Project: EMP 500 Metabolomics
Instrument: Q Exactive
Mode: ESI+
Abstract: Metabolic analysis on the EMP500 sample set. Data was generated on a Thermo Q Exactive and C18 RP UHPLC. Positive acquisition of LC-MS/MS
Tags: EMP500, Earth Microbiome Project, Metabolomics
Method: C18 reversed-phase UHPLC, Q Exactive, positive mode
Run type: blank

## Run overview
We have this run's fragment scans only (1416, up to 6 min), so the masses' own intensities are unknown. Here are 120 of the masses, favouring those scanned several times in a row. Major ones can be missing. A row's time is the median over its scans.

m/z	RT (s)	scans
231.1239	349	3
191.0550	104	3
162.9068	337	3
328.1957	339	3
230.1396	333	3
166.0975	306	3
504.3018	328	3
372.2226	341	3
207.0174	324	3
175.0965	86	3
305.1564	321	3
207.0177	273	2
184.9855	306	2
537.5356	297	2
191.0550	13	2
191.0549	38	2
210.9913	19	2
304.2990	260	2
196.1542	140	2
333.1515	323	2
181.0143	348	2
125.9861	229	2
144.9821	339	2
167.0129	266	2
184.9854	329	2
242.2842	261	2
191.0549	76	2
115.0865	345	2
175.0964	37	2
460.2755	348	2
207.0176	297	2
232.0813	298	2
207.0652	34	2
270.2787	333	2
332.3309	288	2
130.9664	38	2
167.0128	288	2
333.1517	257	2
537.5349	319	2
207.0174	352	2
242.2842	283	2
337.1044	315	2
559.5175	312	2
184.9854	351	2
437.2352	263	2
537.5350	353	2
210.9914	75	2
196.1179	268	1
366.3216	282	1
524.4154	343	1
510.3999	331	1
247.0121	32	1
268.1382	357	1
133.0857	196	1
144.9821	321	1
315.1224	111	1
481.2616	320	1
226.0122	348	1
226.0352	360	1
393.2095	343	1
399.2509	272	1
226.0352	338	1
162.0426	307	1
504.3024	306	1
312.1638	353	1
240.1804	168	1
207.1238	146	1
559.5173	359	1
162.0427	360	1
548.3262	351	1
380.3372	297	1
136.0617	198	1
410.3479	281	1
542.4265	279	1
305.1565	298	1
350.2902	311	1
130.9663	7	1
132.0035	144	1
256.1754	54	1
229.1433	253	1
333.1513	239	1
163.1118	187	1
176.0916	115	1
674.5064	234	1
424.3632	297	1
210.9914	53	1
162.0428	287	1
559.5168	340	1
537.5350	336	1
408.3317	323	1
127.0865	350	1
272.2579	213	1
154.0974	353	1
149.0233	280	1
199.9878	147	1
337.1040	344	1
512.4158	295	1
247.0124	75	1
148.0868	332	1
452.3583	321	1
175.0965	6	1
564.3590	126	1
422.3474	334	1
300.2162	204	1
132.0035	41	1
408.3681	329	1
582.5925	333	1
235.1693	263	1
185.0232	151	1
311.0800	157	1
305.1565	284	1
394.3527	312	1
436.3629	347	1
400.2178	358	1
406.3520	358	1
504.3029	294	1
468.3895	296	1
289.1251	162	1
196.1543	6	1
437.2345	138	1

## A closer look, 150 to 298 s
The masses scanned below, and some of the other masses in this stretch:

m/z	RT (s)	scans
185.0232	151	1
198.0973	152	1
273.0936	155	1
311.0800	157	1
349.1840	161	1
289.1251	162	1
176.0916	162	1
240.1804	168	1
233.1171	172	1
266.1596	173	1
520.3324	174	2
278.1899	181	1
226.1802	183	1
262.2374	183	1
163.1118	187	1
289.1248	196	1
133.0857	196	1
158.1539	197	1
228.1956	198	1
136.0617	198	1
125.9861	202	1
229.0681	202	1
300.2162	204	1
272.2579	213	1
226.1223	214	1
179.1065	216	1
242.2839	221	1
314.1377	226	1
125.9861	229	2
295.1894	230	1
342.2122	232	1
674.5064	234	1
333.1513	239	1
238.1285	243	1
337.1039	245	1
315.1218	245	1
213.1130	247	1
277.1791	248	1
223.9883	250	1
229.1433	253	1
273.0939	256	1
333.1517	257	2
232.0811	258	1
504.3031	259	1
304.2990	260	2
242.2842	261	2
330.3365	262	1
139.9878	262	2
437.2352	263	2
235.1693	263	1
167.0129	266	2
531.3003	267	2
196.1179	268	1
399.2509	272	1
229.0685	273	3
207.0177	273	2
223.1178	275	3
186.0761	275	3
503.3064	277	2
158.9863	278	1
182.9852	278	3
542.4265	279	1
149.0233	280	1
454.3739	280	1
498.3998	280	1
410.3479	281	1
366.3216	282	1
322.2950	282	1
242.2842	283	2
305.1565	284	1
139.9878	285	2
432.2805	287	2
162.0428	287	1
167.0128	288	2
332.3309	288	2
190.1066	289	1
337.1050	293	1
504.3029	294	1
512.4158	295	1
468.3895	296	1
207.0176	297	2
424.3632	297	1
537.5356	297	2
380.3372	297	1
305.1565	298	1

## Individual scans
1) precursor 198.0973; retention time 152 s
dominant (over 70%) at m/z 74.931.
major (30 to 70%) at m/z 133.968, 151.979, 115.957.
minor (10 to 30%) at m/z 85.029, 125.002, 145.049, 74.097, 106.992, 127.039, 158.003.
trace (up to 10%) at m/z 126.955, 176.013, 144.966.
Ion C6H16NO6+, likely [M+NH4]+ of C6H12O6; structure open. Some main peaks are unassigned, so the spectrum may be mixed.

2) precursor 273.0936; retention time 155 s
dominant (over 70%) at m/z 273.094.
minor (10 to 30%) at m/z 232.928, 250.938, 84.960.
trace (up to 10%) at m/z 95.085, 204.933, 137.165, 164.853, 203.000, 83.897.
Reads as inorganic or metal-containing ion.

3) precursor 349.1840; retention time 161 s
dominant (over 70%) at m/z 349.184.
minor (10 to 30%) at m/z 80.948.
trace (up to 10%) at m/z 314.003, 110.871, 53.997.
Best ion formula, uncertain: C14H30NaO8+. This ion alone may not settle the call.

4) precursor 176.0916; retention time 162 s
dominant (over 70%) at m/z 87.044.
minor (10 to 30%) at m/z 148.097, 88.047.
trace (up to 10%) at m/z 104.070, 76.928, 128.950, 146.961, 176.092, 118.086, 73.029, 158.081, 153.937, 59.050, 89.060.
Best ion formula, uncertain: C7H14NO4+.
Assigned peaks: 59.050: C3H7O+ | 73.029: C3H5O2+ | 87.044: C4H7O2+ | 89.060: C4H9O2+ | 104.070: C4H10NO2+ | 118.086: C5H12NO2+ | 148.097: C6H14NO3+ | 158.081: C7H12NO3+ | 176.092: C7H14NO4+ (precursor)

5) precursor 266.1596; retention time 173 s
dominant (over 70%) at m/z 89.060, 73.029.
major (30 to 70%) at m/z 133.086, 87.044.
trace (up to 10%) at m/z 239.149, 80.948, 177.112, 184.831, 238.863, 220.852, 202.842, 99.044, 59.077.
Best ion formula, uncertain: C11H24NO6+.
Assigned peaks: 73.029: C3H5O2+ | 87.044: C4H7O2+ | 89.060: C4H9O2+ | 239.149: C10H23O6+

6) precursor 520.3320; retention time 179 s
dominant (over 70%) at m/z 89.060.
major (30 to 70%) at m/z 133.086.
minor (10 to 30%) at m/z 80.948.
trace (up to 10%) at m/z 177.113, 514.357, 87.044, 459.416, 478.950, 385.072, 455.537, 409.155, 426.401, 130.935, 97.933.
Ion formula C22H50NO12+; adduct and structure open. This ion alone may not settle the call.
Assigned peaks: 87.044: C4H7O2+ | 89.060: C4H9O2+

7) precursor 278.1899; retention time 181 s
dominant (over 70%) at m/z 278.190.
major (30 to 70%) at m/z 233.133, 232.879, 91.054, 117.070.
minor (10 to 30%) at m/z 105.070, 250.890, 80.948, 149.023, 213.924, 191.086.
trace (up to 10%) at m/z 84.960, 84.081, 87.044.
Ion formula C20H24N+; adduct and structure open.
Assigned peaks: 84.081: C5H10N+ | 91.054: C7H7+ | 105.070: C8H9+ | 117.070: C9H9+ | 191.086: C15H11+ | 233.133: C18H17+ | 278.190: C20H24N+ (precursor)

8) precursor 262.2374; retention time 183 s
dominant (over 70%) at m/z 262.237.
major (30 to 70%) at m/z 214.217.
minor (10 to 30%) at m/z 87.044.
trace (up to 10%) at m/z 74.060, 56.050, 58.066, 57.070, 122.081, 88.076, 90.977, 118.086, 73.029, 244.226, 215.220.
Best ion formula, uncertain: C14H32NO3+.
Assigned peaks: 56.050: C3H6N+ | 57.070: C4H9+ | 58.066: C3H8N+ | 73.029: C3H5O2+ | 74.060: C3H8NO+ | 87.044: C4H7O2+ | 88.076: C4H10NO+ | 118.086: C5H12NO2+ | 122.081: C4H12NO3+ | 214.217: C13H28NO+ | 262.237: C14H32NO3+ (precursor)

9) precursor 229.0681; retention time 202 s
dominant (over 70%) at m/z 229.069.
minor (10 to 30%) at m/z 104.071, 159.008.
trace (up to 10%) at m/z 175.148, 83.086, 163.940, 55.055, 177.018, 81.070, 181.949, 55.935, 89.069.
Best ion formula, uncertain: C8H14NaO6+.

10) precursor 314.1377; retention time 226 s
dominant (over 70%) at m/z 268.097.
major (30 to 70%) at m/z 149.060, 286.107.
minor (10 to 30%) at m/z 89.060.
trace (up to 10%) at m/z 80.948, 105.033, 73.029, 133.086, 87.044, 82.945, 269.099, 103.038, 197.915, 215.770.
Ion formula C18H20NO4+; adduct and structure open. Class: Coumarins and derivatives.
Assigned peaks: 73.029: C3H5O2+ | 87.044: C4H7O2+ | 105.033: C7H5O+ | 149.060: C9H9O2+ | 268.097: C16H14NO3+ | 286.107: C16H16NO4+

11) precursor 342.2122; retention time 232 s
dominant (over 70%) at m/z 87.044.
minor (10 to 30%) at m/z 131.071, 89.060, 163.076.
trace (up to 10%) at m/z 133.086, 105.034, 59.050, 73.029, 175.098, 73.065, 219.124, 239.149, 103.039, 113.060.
Ion C14H32NO8+, likely [M+NH4]+ of C14H28O8; structure open.
Assigned peaks: 59.050: C3H7O+ | 73.029: C3H5O2+ | 87.044: C4H7O2+ | 89.060: C4H9O2+ | 105.034: C7H5O+ | 131.071: C6H11O3+ | 163.076: C10H11O2+
Candidates for C14H28O8 [M+NH4]+, with the chance of each: formylmethyl hexaethylene glycol, O=CCOCCOCCOCCOCCOCCOCCO: 19% | O=C(O)CCCOCCOCCOCCOCCOCCO (in silico): 4% | 1,4,7,10,13,16-hexaoxacycloicosane-18,19-diol, OC1COCCOCCOCCOCCOCCOCC1O: 4% | none of these: 73%

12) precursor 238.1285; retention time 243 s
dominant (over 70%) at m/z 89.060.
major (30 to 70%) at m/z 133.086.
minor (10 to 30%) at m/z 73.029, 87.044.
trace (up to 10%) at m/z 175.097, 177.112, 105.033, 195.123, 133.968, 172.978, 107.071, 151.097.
The ion is best explained as C9H20NO6+.
Assigned peaks: 73.029: C3H5O2+ | 87.044: C4H7O2+ | 89.060: C4H9O2+ | 175.097: C8H15O4+

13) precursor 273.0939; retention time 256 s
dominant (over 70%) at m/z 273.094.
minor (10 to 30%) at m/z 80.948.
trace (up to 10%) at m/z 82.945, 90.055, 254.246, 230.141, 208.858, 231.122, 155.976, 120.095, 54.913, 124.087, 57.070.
Low-mass fragments fit 90.055 C3H8NO2+, 57.070 C4H9+.

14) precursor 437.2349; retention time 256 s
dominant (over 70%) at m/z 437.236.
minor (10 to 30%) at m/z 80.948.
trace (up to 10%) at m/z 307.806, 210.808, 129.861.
Ion formula C18H38NaO10+; adduct and structure open. This ion alone may not settle the call.

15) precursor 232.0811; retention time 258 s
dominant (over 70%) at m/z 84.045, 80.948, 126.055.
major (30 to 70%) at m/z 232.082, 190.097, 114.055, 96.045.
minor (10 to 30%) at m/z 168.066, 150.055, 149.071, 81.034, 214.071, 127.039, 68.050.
Best ion formula, uncertain: C9H14NO6+. The call may need more than this one scan.
Assigned peaks: 68.050: C4H6N+ | 81.034: C5H5O+ | 84.045: C4H6NO+ | 96.045: C5H6NO+ | 114.055: C5H8NO2+ | 126.055: C6H8NO2+ | 127.039: C6H7O3+ | 150.055: C8H8NO2+ | 168.066: C8H10NO3+ | 214.071: C9H12NO5+ | 232.082: C9H14NO6+ (precursor)

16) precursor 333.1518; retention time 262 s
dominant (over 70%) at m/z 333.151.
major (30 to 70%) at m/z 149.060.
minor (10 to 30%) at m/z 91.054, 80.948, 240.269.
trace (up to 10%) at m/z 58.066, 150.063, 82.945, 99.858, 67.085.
Tentatively O=COCCOCCOCCOCCOCCOCCO (C13H26O8, [M+Na]+). Class: Carboxylic acids and derivatives. This ion alone may not settle the call.
Assigned peaks: 91.054: C7H7+ | 149.060: C9H9O2+ | 333.151: C13H26NaO8+ (precursor)

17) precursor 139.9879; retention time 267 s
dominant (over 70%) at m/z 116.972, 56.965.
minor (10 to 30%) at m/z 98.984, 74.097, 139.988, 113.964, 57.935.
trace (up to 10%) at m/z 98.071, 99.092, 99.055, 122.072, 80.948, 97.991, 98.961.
Reads as inorganic or metal-containing ion.

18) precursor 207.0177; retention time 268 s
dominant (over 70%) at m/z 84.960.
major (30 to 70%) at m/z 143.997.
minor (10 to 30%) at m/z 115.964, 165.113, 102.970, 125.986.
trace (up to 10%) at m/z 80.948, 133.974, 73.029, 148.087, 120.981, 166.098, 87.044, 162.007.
Reads as inorganic or metal-containing ion.

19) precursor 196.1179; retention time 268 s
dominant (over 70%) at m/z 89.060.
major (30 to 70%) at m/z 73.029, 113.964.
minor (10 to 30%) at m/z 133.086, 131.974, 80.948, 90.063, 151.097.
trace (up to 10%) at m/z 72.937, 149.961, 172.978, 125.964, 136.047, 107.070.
Ion C7H18NO5+, likely [M+NH4]+ of C7H14O5; structure open.
Assigned peaks: 73.029: C3H5O2+ | 89.060: C4H9O2+ | 107.070: C4H11O3+ | 151.097: C6H15O4+
Candidates for C7H14O5 [M+NH4]+, with the chance of each: 2-[2-(2-hydroxyethoxy)ethoxy]ethyl formate, O=COCCOCCOCCO: 43% | none of these: 57%

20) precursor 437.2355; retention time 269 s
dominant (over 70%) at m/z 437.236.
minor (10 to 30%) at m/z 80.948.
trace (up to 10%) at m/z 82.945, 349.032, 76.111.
Best ion formula, uncertain: C18H38NaO10+. This ion alone may not settle the call.

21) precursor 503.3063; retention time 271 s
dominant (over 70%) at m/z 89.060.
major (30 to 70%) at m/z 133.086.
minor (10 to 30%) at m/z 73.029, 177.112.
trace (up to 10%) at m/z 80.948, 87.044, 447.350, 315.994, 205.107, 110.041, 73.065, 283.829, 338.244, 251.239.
[M+H]+ of C22H46O12, probably undecaethylene glycol, OCCOCCOCCOCCOCCOCCOCCOCCOCCOCCOCCO. Class: Organooxygen compounds.
Assigned peaks: 73.029: C3H5O2+ | 87.044: C4H7O2+ | 89.060: C4H9O2+ (piece *CCOCCO)
Candidates for C22H46O12 [M+H]+, with the chance of each: undecaethylene glycol, OCCOCCOCCOCCOCCOCCOCCOCCOCCOCCOCCO: 85% | none of these: 15%

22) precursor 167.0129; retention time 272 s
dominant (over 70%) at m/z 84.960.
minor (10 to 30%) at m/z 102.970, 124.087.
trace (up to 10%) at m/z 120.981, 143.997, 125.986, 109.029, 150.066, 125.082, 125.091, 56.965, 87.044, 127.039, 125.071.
Reads as calcium adduct ion (CaC5H7N2O2+).

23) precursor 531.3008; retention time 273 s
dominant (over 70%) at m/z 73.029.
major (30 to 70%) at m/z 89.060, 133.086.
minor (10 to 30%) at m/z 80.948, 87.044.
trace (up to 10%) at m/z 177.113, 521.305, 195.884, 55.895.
Best ion formula, uncertain: C23H47O13+.
Assigned peaks: 73.029: C3H5O2+ | 87.044: C4H7O2+ | 89.060: C4H9O2+
Candidates for C23H46O13 [M+H]+, with the chance of each: O=C(O)CCOCCOCCOCCOCCOCCOCCOCCOCCOCCOCCO: 11% | O=COCCOCCOCCOCCOCCOCCOCCOCCOCCOCCOCCO (in silico): 7% | COC(=O)COCCOCCOCCOCCOCCOCCOCCOCCOCCOCCO: 6% | none of these: 76%

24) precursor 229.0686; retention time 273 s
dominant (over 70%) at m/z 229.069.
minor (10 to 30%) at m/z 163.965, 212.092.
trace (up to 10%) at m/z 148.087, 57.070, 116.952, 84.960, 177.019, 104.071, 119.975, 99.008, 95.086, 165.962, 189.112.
Low-mass fragments fit 148.087 C8H10N3+, 99.008 C4H3O3+, 57.070 C4H9+.

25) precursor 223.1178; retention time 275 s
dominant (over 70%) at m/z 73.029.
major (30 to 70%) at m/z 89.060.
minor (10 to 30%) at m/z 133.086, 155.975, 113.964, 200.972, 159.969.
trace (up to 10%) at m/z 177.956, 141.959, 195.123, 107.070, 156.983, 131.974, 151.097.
[M+H]+ of C9H18O6, probably 2-[2-[2-(2-hydroxyethoxy)ethoxy]ethoxy]ethyl formate, O=COCCOCCOCCOCCO.
Assigned peaks: 73.029: C3H5O2+ | 89.060: C4H9O2+ (piece *CCOCCO) | 107.070: C4H11O3+ | 195.123: C8H19O5+
Candidates for C9H18O6 [M+H]+, with the chance of each: 2-[2-[2-(2-hydroxyethoxy)ethoxy]ethoxy]ethyl formate, O=COCCOCCOCCOCCO: 77% | none of these: 23%

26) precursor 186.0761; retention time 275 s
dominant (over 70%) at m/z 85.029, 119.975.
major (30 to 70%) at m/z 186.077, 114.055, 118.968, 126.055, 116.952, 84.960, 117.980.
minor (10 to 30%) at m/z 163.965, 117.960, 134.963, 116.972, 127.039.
Precursor loses C2H4O2 to 126.055. Low-mass fragments fit 127.039 C6H7O3+, 126.055 C6H8NO2+, 114.055 C5H8NO2+, 85.029 C4H5O2+.

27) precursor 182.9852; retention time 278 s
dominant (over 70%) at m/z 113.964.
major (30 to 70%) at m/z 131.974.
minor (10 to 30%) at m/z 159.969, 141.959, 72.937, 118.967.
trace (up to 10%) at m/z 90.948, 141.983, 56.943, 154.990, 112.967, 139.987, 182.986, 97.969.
Reads as inorganic or metal-containing ion.

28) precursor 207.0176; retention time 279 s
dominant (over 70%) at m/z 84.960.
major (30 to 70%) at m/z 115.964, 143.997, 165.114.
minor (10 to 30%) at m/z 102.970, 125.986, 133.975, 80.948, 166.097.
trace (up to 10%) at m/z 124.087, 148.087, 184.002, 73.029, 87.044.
Reads as inorganic or metal-containing ion. A better scan would help confirm this.

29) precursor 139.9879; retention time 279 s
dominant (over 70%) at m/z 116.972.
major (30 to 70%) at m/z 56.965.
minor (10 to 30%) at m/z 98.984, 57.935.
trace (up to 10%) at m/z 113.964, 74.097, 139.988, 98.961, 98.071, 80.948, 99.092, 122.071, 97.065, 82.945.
Reads as inorganic or metal-containing ion.

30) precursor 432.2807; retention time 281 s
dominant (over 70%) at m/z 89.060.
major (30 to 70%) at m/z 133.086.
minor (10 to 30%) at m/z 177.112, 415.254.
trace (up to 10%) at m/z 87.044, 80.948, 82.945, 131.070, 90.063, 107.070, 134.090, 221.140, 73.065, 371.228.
[M+NH4]+ of C18H38O10, probably Nonaethylene glycol, OCCOCCOCCOCCOCCOCCOCCOCCOCCO. Class: Organooxygen compounds.
Assigned peaks: 87.044: C4H7O2+ | 89.060: C4H9O2+ (piece *CCOCCO) | 415.254: C18H39O10+
Candidates for C18H38O10 [M+NH4]+, with the chance of each: Nonaethylene glycol, OCCOCCOCCOCCOCCOCCOCCOCCOCCO: 88% | none of these: 12%

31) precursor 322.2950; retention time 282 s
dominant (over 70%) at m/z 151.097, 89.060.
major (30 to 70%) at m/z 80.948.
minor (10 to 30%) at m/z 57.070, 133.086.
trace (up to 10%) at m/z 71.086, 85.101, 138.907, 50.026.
Ion C17H40NO4+, likely [M+NH4]+ of C17H36O4; structure open. Class: Organooxygen compounds.
Assigned peaks: 57.070: C4H9+ | 71.086: C5H11+ | 85.101: C6H13+ | 151.097: C6H15O4+

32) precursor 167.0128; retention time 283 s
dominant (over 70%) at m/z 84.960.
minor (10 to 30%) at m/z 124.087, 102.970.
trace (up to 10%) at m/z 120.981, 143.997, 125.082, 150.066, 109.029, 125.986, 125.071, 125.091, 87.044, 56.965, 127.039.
Reads as calcium adduct ion (CaC5H7N2O2+).

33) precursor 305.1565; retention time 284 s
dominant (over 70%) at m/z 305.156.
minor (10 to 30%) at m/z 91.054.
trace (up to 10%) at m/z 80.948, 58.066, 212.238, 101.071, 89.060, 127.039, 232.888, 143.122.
Ion formula C12H26NaO7+; adduct and structure open. This ion alone may not settle the call.

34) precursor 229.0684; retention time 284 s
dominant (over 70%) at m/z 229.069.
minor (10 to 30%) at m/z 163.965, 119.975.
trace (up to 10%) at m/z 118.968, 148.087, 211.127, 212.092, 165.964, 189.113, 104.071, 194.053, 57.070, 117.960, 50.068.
Low-mass fragments fit 57.070 C4H9+.

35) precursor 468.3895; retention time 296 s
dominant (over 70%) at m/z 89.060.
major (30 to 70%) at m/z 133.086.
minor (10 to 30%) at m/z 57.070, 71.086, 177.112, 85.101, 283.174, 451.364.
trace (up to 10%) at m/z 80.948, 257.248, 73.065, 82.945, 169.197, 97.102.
Ion C24H54NO7+, likely [M+NH4]+ of C24H50O7; structure open.
Assigned peaks: 57.070: C4H9+ | 71.086: C5H11+ | 85.101: C6H13+ | 257.248: C16H33O2+ | 283.174: C12H27O7+ | 451.364: C24H51O7+
Candidates for C24H50O7 [M+NH4]+, with the chance of each: Hexaethylene glycol monododecyl ether, CCCCCCCCCCCCOCCOCCOCCOCCOCCOCCO: 56% | none of these: 44%

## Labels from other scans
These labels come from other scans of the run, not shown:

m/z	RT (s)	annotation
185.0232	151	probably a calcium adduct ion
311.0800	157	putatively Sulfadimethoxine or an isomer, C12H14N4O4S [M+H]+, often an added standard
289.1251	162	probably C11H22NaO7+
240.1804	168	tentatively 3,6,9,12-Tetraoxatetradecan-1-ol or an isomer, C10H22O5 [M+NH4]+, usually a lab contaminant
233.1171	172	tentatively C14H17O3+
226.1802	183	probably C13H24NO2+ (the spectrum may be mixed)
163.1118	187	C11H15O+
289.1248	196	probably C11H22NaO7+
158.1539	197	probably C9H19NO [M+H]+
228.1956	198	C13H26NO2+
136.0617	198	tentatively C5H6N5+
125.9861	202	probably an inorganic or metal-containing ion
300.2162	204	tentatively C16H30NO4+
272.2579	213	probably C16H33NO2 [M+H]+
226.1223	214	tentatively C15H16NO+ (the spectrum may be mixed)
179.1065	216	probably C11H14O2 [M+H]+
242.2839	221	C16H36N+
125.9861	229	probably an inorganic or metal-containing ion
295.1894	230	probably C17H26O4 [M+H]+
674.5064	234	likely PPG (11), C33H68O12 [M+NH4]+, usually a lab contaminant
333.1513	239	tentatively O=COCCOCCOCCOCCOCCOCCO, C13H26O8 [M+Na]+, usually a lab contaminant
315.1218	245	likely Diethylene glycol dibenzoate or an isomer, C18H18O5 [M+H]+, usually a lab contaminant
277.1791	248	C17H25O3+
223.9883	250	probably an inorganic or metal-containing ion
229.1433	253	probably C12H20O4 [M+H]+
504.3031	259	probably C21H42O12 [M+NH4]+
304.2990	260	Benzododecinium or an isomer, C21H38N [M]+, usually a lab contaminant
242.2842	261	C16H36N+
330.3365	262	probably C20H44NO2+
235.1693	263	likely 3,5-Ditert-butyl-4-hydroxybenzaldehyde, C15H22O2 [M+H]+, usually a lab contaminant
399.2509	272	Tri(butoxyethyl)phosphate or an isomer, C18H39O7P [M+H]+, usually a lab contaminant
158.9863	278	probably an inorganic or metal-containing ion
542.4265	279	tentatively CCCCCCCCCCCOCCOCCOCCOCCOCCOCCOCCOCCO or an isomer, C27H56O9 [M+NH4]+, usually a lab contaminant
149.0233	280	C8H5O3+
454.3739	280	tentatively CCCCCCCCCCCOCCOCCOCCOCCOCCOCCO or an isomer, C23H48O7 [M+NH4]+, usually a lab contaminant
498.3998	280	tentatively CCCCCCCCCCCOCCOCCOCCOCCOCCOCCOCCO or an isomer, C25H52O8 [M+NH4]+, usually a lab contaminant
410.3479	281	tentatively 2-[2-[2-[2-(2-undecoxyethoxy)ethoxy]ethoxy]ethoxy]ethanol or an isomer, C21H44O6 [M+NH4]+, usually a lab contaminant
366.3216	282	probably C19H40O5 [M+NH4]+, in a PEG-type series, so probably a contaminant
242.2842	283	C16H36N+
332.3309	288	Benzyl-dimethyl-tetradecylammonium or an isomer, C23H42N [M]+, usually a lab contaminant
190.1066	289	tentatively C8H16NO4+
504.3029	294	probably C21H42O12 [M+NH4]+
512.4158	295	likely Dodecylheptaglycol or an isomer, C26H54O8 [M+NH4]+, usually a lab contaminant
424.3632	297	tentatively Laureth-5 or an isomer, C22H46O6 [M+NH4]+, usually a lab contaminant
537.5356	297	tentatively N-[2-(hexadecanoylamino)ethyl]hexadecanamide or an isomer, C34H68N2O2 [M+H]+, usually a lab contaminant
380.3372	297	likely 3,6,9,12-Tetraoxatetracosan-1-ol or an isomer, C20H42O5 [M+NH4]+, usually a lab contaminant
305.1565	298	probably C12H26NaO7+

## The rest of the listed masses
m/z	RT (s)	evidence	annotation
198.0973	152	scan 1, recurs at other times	probably C6H12O6 [M+NH4]+ (the spectrum may be mixed) (perhaps background, or a peak's tail)
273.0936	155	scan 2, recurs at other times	probably an inorganic or metal-containing ion (perhaps background, or a peak's tail)
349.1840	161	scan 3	tentatively C14H30NaO8+
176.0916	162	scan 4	tentatively C7H14NO4+
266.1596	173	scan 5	tentatively C11H24NO6+
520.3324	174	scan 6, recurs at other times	probably C22H50NO12+ (perhaps background, or a peak's tail)
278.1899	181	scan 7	C20H24N+
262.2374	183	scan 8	tentatively C14H32NO3+
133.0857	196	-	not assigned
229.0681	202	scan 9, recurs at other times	tentatively C8H14NaO6+ (perhaps background, or a peak's tail)
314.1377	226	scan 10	C18H20NO4+
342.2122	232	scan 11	probably C14H28O8 [M+NH4]+
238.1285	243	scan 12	C9H20NO6+
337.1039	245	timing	probably [M+Na]+ of the molecule that gives 315.1218 (likely Diethylene glycol dibenzoate or an isomer), usually a lab contaminant
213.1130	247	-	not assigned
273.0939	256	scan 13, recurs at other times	not assigned (perhaps background, or a peak's tail)
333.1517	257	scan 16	tentatively O=COCCOCCOCCOCCOCCOCCO, C13H26O8 [M+Na]+, usually a lab contaminant
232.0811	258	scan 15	tentatively C9H14NO6+
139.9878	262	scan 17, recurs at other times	probably an inorganic or metal-containing ion (perhaps background, or a peak's tail)
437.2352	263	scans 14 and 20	probably C18H38NaO10+
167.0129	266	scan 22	probably a calcium adduct ion
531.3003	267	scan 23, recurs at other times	tentatively C23H47O13+ (perhaps background, or a peak's tail)
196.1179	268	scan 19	probably C7H14O5 [M+NH4]+
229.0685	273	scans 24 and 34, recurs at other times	not assigned (perhaps background, or a peak's tail)
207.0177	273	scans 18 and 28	probably an inorganic or metal-containing ion
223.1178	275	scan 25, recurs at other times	likely 2-[2-[2-(2-hydroxyethoxy)ethoxy]ethoxy]ethyl formate, C9H18O6 [M+H]+, usually a lab contaminant (perhaps background, or a peak's tail)
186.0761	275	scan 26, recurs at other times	not assigned (perhaps background, or a peak's tail)
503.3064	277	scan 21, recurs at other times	likely undecaethylene glycol, C22H46O12 [M+H]+, usually a lab contaminant (perhaps background, or a peak's tail)
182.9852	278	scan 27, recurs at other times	probably an inorganic or metal-containing ion (perhaps background, or a peak's tail)
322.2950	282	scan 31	probably C17H36O4 [M+NH4]+, in a PEG-type series, so probably a contaminant
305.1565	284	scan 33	probably C12H26NaO7+
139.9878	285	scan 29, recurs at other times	probably an inorganic or metal-containing ion (perhaps background, or a peak's tail)
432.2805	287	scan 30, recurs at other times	likely Nonaethylene glycol, C18H38O10 [M+NH4]+, usually a lab contaminant (perhaps background, or a peak's tail)
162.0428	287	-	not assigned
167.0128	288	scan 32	probably a calcium adduct ion
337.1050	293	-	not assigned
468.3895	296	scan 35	probably C24H50O7 [M+NH4]+
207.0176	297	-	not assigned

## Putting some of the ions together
- At 245 s, 2 masses probably come from one molecule, likely Diethylene glycol dibenzoate or an isomer (C18H18O5), usually a lab contaminant: 315.1218 [M+H]+ and 337.1039 [M+Na]+.